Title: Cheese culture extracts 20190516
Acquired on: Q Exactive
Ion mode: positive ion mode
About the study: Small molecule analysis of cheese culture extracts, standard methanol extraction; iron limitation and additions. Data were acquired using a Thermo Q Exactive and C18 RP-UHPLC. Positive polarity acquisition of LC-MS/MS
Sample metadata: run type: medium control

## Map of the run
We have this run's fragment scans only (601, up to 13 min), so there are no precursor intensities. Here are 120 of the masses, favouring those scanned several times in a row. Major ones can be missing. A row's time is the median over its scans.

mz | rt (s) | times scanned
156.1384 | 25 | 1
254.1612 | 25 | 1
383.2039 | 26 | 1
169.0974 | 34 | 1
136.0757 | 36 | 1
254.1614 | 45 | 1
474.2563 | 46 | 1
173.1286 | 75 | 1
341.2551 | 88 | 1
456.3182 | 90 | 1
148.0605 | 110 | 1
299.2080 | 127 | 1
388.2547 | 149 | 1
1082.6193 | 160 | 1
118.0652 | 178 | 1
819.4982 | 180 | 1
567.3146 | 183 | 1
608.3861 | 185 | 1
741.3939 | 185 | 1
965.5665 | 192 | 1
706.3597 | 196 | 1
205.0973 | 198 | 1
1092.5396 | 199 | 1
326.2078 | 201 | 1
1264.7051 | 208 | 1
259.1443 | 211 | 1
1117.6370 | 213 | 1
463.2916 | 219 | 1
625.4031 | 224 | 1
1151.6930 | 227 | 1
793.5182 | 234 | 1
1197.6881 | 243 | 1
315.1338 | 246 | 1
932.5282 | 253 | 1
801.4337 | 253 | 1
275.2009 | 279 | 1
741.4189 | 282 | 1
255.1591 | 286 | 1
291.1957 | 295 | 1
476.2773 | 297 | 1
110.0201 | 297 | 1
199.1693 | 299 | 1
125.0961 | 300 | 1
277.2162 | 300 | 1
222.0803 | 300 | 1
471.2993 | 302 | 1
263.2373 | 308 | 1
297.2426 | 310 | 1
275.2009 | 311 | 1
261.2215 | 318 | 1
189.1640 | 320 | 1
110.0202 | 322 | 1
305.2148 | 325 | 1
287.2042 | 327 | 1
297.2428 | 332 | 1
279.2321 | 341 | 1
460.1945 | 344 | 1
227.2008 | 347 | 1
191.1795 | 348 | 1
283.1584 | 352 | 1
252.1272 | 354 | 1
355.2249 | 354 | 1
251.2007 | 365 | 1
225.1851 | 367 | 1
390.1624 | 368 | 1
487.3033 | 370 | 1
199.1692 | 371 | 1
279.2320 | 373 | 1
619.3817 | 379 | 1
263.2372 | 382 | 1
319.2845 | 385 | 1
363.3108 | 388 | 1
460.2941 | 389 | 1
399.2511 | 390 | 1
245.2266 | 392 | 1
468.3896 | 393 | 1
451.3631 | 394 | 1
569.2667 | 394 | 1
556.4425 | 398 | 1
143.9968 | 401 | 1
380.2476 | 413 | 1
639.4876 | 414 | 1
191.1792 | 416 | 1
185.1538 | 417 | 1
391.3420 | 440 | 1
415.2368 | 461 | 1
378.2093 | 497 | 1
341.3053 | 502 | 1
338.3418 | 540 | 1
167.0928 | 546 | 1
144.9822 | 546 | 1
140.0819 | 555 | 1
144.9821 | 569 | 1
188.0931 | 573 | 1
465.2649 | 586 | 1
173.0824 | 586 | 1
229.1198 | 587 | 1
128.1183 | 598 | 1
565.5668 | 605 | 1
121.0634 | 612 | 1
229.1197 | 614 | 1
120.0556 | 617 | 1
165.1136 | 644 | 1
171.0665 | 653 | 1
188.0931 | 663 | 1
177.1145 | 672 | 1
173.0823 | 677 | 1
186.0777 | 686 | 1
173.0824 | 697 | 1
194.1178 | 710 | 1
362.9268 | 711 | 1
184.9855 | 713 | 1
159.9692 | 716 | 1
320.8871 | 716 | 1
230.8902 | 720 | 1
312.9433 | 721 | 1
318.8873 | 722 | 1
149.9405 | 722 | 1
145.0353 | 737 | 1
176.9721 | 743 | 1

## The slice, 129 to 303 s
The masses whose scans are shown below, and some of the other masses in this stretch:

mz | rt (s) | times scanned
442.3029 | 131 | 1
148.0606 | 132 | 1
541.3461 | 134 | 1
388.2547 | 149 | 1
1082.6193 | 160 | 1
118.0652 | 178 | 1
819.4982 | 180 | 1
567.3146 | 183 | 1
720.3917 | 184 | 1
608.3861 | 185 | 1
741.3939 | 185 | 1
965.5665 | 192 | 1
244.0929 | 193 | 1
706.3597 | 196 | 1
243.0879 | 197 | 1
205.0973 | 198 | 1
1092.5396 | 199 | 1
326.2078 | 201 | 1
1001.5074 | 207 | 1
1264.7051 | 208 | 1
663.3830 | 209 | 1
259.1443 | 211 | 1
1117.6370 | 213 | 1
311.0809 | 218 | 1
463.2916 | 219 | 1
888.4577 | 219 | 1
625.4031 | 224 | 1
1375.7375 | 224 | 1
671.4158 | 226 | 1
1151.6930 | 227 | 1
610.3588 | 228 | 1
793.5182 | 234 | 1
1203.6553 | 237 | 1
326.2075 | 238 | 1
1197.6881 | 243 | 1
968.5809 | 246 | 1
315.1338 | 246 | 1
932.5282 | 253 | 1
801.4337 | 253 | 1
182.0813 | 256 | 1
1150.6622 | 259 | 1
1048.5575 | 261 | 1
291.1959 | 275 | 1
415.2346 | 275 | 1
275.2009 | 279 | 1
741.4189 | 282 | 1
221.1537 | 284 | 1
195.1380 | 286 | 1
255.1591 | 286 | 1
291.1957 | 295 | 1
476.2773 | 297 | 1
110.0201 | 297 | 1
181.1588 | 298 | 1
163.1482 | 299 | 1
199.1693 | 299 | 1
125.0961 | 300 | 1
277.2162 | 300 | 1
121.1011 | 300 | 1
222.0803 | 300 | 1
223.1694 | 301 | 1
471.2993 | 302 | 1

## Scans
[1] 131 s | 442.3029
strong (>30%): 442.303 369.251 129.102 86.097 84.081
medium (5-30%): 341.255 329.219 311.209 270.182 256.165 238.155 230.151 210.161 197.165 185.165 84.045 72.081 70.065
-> Ranked ion formulas (unconfirmed): C21H40N5O5+ 0.43. Low-mass fragments fit 129.102 C6H13N2O+, 86.097 C5H12N+, 84.081 C5H10N+, 84.045 C4H6NO+, 72.081 C4H10N+, 70.065 C4H8N+. Possible markers: 86.097 (leucine or isoleucine immonium), 84.081 (lysine or pipecolate immonium).

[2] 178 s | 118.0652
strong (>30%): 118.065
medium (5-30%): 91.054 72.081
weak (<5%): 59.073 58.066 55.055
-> The ion is C8H8N+.

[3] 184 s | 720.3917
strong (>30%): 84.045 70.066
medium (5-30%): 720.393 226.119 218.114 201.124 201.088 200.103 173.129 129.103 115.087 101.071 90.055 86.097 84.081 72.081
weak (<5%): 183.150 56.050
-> Likely formula C32H55N7O10 ([M+Na]+, ion C32H55N7NaO10+). This scan alone may not settle the call. (p = 0.89).
Fragment ions: 56.050 = C3H6N+; 70.066 = C4H8N+; 72.081 = C4H10N+; 84.045 = C4H6NO+; 84.081 = C5H10N+; 86.097 = C5H12N+; 90.055 = C3H8NO2+; 101.071 = C4H9N2O+; 115.087 = C5H11N2O+; 129.103 = C6H13N2O+; 173.129 = C8H17N2O2+; 183.150 = C10H19N2O+; 200.103 = C8H14N3O3+; 201.088 = C8H13N2O4+; 201.124 = C9H17N2O3+; 226.119 = C10H16N3O3+; 720.393 = C32H55N7NaO10+ precursor

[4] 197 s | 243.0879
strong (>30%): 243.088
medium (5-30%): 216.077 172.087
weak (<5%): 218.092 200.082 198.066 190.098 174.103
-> Level 2: lumichrome | C12H10N4O2 | [M+H]+ | Cc1cc2nc3nc(O)nc(O)c3nc2cc1C.
Fragment ions: 172.087 = C10H10N3+ loss of C2HNO2; 198.066 = C11H8N3O+ loss of CH3NO; 200.082 = C11H10N3O+ loss of HNCO; 216.077 = C11H10N3O2+ loss of HCN; 243.088 = C12H11N4O2+ precursor

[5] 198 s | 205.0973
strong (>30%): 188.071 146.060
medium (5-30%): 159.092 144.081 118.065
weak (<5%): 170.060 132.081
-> Putatively Tryptophan (C11H12N2O2, [M+H]+): NC(Cc1c[nH]c2ccccc12)C(=O)O Alternative with the same formula: O=C(O)CNCc1c[nH]c2ccccc12.
Fragment ions: 118.065 = C8H8N+ loss of C3H5NO2; 132.081 = C9H10N+ loss of C2H3NO2; 144.081 = C10H10N+ loss of CH3NO2; 146.060 = C9H8NO+ loss of C2H5NO; 159.092 = C10H11N2+ loss of CH2O2; 170.060 = C11H8NO+ loss of H2O + NH3; 188.071 = C11H10NO2+ loss of NH3

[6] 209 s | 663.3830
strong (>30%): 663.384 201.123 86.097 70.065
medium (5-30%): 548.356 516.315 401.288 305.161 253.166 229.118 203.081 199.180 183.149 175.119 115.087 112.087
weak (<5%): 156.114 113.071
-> Likely formula C31H50N8O8 ([M+H]+, ion C31H51N8O8+). This scan alone may not settle the call. (p = 0.83).
Fragment ions: 70.065 = C4H8N+; 86.097 = C5H12N+; 112.087 = C5H10N3+; 113.071 = C5H9N2O+; 115.087 = C5H11N2O+; 156.114 = C7H14N3O+; 175.119 = C6H15N4O2+; 183.149 = C10H19N2O+; 199.180 = C11H23N2O+; 201.123 = C9H17N2O3+; 203.081 = C11H11N2O2+; 229.118 = C10H17N2O4+; 253.166 = C12H21N4O2+; 401.288 = C18H37N6O4+; 516.315 = C22H42N7O7+; 548.356 = C27H46N7O5+; 663.384 = C31H51N8O8+ precursor

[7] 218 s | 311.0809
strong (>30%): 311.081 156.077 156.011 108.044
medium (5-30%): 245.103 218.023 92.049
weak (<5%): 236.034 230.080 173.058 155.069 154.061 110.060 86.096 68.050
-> Neutral formula C12H14N4O4S ([M+H]+); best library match Sulfadimethoxine, SMILES COc1cc(NS(=O)(=O)c2ccc(N)cc2)nc(OC)n1. Could also be Sulfadoxine (COc1ncnc(NS(=O)(=O)c2ccc(N)cc2)c1OC).
Fragment ions: 92.049 = C6H6N+; 108.044 = C6H6NO+; 110.060 = C6H8NO+; 154.061 = C6H8N3O2+; 156.011 = C6H6NO2S+; 156.077 = C6H10N3O2+; 218.023 = C6H8N3O4S+ loss of C6H7N; 245.103 = C12H13N4O2+ loss of H2O2S; 311.081 = C12H15N4O4S+ precursor

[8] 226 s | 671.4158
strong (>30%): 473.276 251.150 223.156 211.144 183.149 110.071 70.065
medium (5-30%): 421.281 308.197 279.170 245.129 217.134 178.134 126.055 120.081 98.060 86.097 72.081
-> Low-mass fragments fit 126.055 C6H8NO2+, 120.081 C8H10N+, 110.071 C5H8N3+, 98.060 C5H8NO+, 86.097 C5H12N+, 72.081 C4H10N+, 70.065 C4H8N+. Possible markers: 120.081 (phenylalanine immonium), 110.071 (histidine immonium), 86.097 (leucine or isoleucine immonium).

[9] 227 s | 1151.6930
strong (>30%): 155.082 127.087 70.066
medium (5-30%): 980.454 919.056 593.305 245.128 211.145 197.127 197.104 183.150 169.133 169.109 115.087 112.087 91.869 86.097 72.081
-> Low-mass fragments fit 169.109 C7H13N4O+, 155.082 C7H11N2O2+, 127.087 C6H11N2O+, 115.087 C5H11N2O+, 112.087 C5H10N3+, 86.097 C5H12N+, 72.081 C4H10N+, 70.066 C4H8N+. Possible markers: 70.066 (proline immonium).

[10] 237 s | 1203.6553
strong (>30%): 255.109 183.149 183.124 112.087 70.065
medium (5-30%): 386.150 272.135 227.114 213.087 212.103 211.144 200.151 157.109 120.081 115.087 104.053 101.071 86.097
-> Low-mass fragments fit 157.109 C6H13N4O+, 120.081 C8H10N+, 115.087 C5H11N2O+, 112.087 C5H10N3+, 101.071 C4H9N2O+, 86.097 C5H12N+, 70.065 C4H8N+. Possible markers: 86.097 (leucine or isoleucine immonium), 70.065 (proline immonium).

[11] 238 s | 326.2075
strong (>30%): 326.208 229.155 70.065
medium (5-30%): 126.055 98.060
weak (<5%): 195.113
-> [M+H]+ of C16H27N3O4; a weak lead is Pro-Pro-Ile, CCC(C)C(NC(=O)C1CCCN1C(=O)C1CCCN1)C(=O)O or something close to it. (p = 0.52).
Fragment ions: 70.065 = C4H8N+; 98.060 = C5H8NO+; 126.055 = C6H8NO2+; 195.113 = C10H15N2O2+; 229.155 = C11H21N2O3+ loss of C5H7NO; 326.208 = C16H28N3O4+ precursor
Structure candidates for C16H27N3O4 [M+H]+, most likely first: 5% Pro-Pro-Ile, CCC(C)C(NC(=O)C1CCCN1C(=O)C1CCCN1)C(=O)O; 5% Pro-Pro-Leu, CC(C)CC(NC(=O)C1CCCN1C(=O)C1CCCN1)C(=O)O; 90% something else

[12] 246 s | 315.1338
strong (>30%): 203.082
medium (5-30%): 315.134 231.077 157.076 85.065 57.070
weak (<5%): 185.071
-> Likely formula C17H18N2O4 ([M+H]+, ion C17H19N2O4+). (p = 0.71).
Fragment ions: 57.070 = C4H9+; 85.065 = C5H9O+; 157.076 = C10H9N2+; 185.071 = C11H9N2O+; 203.082 = C11H11N2O2+; 231.077 = C12H11N2O3+ loss of C5H8O; 315.134 = C17H19N2O4+ precursor

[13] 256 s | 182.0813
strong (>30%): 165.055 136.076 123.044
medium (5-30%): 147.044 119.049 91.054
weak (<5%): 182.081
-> Putatively Tyrosine (C9H11NO3, [M+H]+): NC(Cc1ccc(O)cc1)C(=O)O.
Fragment ions: 91.054 = C7H7+ loss of C2H5NO3; 119.049 = C8H7O+ loss of CH5NO2; 123.044 = C7H7O2+ loss of C2H5NO; 136.076 = C8H10NO+ loss of CH2O2; 147.044 = C9H7O2+ loss of H2O + NH3; 165.055 = C9H9O3+ loss of NH3; 182.081 = C9H12NO3+ precursor

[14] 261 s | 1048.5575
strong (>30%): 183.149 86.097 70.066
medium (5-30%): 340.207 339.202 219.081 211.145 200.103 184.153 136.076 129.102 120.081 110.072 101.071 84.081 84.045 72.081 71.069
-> Best ion formula, uncertain: C49H79N10O13S+. The selected precursor is its M+1 isotope peak. (p = 0.81)

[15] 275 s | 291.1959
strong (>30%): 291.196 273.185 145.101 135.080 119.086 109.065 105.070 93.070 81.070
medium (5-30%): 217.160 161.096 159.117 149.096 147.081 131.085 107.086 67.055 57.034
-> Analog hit: FA 18:2;O3 | [M+H-2H2O]+ | delta -2.0157 | -H2. (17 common, 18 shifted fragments) Ion formula C18H27O3+. The link is tentative.
Fragment ions: 67.055 = C5H7+; 81.070 = C6H9+; 93.070 = C7H9+; 105.070 = C8H9+; 107.086 = C8H11+; 109.065 = C7H9O+; 119.086 = C9H11+; 131.085 = C10H11+; 135.080 = C9H11O+; 145.101 = C11H13+; 147.081 = C10H11O+; 149.096 = C10H13O+; 159.117 = C12H15+; 161.096 = C11H13O+; 273.185 = C18H25O2+ loss of H2O; 291.196 = C18H27O3+ precursor

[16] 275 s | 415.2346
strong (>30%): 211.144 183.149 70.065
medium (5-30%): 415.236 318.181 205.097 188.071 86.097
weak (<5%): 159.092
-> Likely formula C22H30N4O4 ([M+H]+, ion C22H31N4O4+). (p = 1.00).
Fragment ions: 70.065 = C4H8N+; 86.097 = C5H12N+; 183.149 = C10H19N2O+; 188.071 = C11H10NO2+; 205.097 = C11H13N2O2+; 211.144 = C11H19N2O2+; 318.181 = C17H24N3O3+ loss of C5H7NO; 415.236 = C22H31N4O4+ precursor
Structure candidates for C22H30N4O4 [M+H]+, most likely first: 23% CC(C)CC(NC(=O)C1CCCN1)C(=O)NC(Cc1c[nH]c2ccccc12)C(=O)O; 10% CCC(C)C(NC(=O)C1CCCN1)C(=O)NC(Cc1c[nH]c2ccccc12)C(=O)O; 67% something else

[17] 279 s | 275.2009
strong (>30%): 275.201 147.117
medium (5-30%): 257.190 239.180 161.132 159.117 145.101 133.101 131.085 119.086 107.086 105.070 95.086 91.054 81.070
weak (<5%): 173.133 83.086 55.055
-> The ion is C18H27O2+. (p = 1.00).
Fragment ions: 55.055 = C4H7+; 81.070 = C6H9+; 83.086 = C6H11+; 91.054 = C7H7+; 95.086 = C7H11+; 105.070 = C8H9+; 107.086 = C8H11+; 119.086 = C9H11+; 131.085 = C10H11+; 133.101 = C10H13+; 145.101 = C11H13+; 147.117 = C11H15+; 159.117 = C12H15+; 161.132 = C12H17+; 173.133 = C13H17+; 239.180 = C18H23+ loss of 2 H2O; 257.190 = C18H25O+ loss of H2O; 275.201 = C18H27O2+ precursor

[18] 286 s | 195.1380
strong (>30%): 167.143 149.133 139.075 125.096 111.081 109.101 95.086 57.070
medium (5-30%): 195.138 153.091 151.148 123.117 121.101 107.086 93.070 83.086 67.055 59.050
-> The ion is C12H19O2+. (p = 1.00).
Fragment ions: 57.070 = C4H9+; 59.050 = C3H7O+; 67.055 = C5H7+; 83.086 = C6H11+; 93.070 = C7H9+; 95.086 = C7H11+; 107.086 = C8H11+ loss of C4H8O2; 109.101 = C8H13+ loss of C4H6O2; 111.081 = C7H11O+ loss of C5H8O; 121.101 = C9H13+ loss of C3H6O2; 123.117 = C9H15+ loss of C3H4O2; 125.096 = C8H13O+ loss of C4H6O; 139.075 = C8H11O2+ loss of C4H8; 149.133 = C11H17+ loss of CH2O2; 151.148 = C11H19+ loss of CO2; 153.091 = C9H13O2+ loss of C3H6; 167.143 = C11H19O+ loss of CO; 195.138 = C12H19O2+ precursor

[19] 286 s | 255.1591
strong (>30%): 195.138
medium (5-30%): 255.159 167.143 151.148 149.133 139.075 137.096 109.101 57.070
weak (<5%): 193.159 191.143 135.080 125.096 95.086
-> The ion is C14H23O4+. (p = 0.99).
Fragment ions: 57.070 = C4H9+; 95.086 = C7H11+; 109.101 = C8H13+; 137.096 = C9H13O+; 139.075 = C8H11O2+; 149.133 = C11H17+; 151.148 = C11H19+; 167.143 = C11H19O+ loss of C3H4O3; 191.143 = C13H19O+ loss of CH2O2 + H2O; 193.159 = C13H21O+ loss of CH2O3; 195.138 = C12H19O2+ loss of C2H4O2; 255.159 = C14H23O4+ precursor

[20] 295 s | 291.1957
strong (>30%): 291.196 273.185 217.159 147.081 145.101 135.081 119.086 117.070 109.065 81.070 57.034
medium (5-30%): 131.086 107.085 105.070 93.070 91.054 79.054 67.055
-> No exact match. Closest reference: FA 18:2;O3 ([M+H-2H2O]+ 293.2111), shifted by -2.0157 (-H2). (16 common, 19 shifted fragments) That gives C18H27O3+. The scaffold is a hypothesis.
Fragment ions: 67.055 = C5H7+; 79.054 = C6H7+; 81.070 = C6H9+; 91.054 = C7H7+; 93.070 = C7H9+; 105.070 = C8H9+; 107.085 = C8H11+; 109.065 = C7H9O+; 117.070 = C9H9+; 119.086 = C9H11+; 131.086 = C10H11+; 135.081 = C9H11O+; 145.101 = C11H13+; 147.081 = C10H11O+; 273.185 = C18H25O2+ loss of H2O; 291.196 = C18H27O3+ precursor

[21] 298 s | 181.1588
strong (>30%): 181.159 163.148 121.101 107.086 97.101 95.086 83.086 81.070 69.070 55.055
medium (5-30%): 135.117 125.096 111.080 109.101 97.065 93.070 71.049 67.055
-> The ion is C12H21O+. (p = 1.00).
Fragment ions: 55.055 = C4H7+; 67.055 = C5H7+; 69.070 = C5H9+; 71.049 = C4H7O+; 81.070 = C6H9+; 83.086 = C6H11+ loss of C6H10O; 93.070 = C7H9+ loss of C5H12O; 95.086 = C7H11+ loss of C5H10O; 97.065 = C6H9O+ loss of C6H12; 97.101 = C7H13+ loss of C5H8O; 107.086 = C8H11+ loss of C4H10O; 109.101 = C8H13+ loss of C4H8O; 111.080 = C7H11O+ loss of C5H10; 121.101 = C9H13+ loss of C3H8O; 125.096 = C8H13O+ loss of C4H8; 135.117 = C10H15+ loss of C2H6O; 163.148 = C12H19+ loss of H2O; 181.159 = C12H21O+ precursor

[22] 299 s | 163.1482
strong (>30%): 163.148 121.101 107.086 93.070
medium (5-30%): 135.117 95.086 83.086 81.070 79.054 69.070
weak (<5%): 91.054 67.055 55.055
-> The ion is C12H19+. (p = 0.99).
Fragment ions: 55.055 = C4H7+; 67.055 = C5H7+ loss of C7H12; 69.070 = C5H9+ loss of C7H10; 79.054 = C6H7+ loss of C6H12; 81.070 = C6H9+ loss of C6H10; 83.086 = C6H11+ loss of C6H8; 93.070 = C7H9+ loss of C5H10; 95.086 = C7H11+ loss of C5H8; 107.086 = C8H11+ loss of C4H8; 121.101 = C9H13+ loss of C3H6; 135.117 = C10H15+ loss of C2H4; 163.148 = C12H19+ precursor

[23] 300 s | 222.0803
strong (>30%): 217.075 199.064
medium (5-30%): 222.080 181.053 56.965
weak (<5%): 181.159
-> Likely calcium adduct ion: CaC10H16NO2+. (p = 0.53)

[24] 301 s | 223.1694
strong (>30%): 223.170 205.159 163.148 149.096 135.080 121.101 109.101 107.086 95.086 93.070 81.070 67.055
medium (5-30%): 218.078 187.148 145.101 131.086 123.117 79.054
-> The ion is C14H23O2+. (p = 1.00).
Fragment ions: 67.055 = C5H7+; 79.054 = C6H7+; 81.070 = C6H9+; 93.070 = C7H9+; 95.086 = C7H11+; 107.086 = C8H11+; 109.101 = C8H13+; 121.101 = C9H13+; 123.117 = C9H15+; 135.080 = C9H11O+ loss of C5H12O; 145.101 = C11H13+; 149.096 = C10H13O+ loss of C4H10O; 163.148 = C12H19+ loss of C2H4O2; 187.148 = C14H19+ loss of 2 H2O; 205.159 = C14H21O+ loss of H2O; 223.170 = C14H23O2+ precursor

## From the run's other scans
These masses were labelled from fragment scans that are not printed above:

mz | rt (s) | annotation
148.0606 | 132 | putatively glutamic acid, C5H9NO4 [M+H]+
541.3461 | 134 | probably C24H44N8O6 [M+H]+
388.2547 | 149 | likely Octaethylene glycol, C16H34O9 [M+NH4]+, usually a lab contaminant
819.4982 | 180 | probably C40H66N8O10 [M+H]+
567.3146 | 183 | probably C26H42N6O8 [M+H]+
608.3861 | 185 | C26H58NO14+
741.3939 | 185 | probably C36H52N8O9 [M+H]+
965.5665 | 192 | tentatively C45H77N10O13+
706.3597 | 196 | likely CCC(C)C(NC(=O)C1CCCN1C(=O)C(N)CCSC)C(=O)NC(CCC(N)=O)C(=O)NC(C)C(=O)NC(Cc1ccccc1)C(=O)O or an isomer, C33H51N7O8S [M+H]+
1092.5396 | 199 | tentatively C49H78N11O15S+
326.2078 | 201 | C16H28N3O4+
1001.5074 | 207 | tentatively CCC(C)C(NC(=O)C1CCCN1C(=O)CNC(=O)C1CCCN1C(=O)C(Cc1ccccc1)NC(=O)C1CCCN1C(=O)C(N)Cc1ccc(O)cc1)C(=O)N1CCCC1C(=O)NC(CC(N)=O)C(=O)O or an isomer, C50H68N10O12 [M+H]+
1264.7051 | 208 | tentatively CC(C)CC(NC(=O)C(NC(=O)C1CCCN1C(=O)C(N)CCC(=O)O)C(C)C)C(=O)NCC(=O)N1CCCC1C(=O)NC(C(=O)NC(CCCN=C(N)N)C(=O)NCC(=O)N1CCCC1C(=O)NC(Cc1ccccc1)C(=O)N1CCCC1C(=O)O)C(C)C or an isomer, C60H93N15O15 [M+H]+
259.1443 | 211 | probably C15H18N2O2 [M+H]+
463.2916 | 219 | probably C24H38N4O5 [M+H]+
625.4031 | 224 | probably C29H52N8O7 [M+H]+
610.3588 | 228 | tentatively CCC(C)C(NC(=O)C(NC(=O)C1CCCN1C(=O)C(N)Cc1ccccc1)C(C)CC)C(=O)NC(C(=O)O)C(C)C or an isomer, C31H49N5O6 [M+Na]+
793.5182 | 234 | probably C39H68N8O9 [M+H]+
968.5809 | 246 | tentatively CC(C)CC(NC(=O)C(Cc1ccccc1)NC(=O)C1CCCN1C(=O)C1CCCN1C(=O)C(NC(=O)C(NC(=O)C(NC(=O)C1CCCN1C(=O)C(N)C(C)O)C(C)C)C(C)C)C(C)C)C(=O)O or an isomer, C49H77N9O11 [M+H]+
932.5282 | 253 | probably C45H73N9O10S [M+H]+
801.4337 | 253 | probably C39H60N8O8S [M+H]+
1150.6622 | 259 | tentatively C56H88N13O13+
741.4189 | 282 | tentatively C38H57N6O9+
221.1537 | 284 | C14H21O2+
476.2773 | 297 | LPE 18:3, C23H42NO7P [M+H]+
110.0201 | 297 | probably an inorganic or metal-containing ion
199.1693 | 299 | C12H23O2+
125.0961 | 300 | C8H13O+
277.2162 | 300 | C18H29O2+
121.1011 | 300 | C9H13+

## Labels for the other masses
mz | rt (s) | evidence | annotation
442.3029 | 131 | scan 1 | no label
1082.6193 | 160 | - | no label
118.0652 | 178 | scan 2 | probably C8H8N+
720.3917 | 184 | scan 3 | probably C32H55N7O10 [M+Na]+
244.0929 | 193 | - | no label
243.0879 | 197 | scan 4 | putatively lumichrome, C12H10N4O2 [M+H]+
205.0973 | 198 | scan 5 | putatively Tryptophan or an isomer, C11H12N2O2 [M+H]+
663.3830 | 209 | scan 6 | probably C31H50N8O8 [M+H]+
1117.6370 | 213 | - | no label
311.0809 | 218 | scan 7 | putatively Sulfadimethoxine or an isomer, C12H14N4O4S [M+H]+, often an added standard
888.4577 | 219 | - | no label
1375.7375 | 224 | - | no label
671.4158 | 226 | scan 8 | no label
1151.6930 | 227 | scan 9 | no label
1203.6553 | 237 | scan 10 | no label
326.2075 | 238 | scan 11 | tentatively Pro-Pro-Ile or an isomer, C16H27N3O4 [M+H]+
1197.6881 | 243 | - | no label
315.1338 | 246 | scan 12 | probably C17H18N2O4 [M+H]+
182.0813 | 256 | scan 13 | putatively Tyrosine, C9H11NO3 [M+H]+
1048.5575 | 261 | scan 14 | perhaps an isotope peak of C49H79N10O13S+
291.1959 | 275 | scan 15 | C18H27O3+
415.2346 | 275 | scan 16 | probably C22H30N4O4 [M+H]+
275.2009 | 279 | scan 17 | C18H27O2+
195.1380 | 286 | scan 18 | C12H19O2+
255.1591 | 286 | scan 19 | C14H23O4+
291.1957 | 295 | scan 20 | C18H27O3+
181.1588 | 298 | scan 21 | C12H21O+
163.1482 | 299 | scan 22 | C12H19+
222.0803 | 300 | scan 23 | probably a calcium adduct ion
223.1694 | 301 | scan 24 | C14H23O2+
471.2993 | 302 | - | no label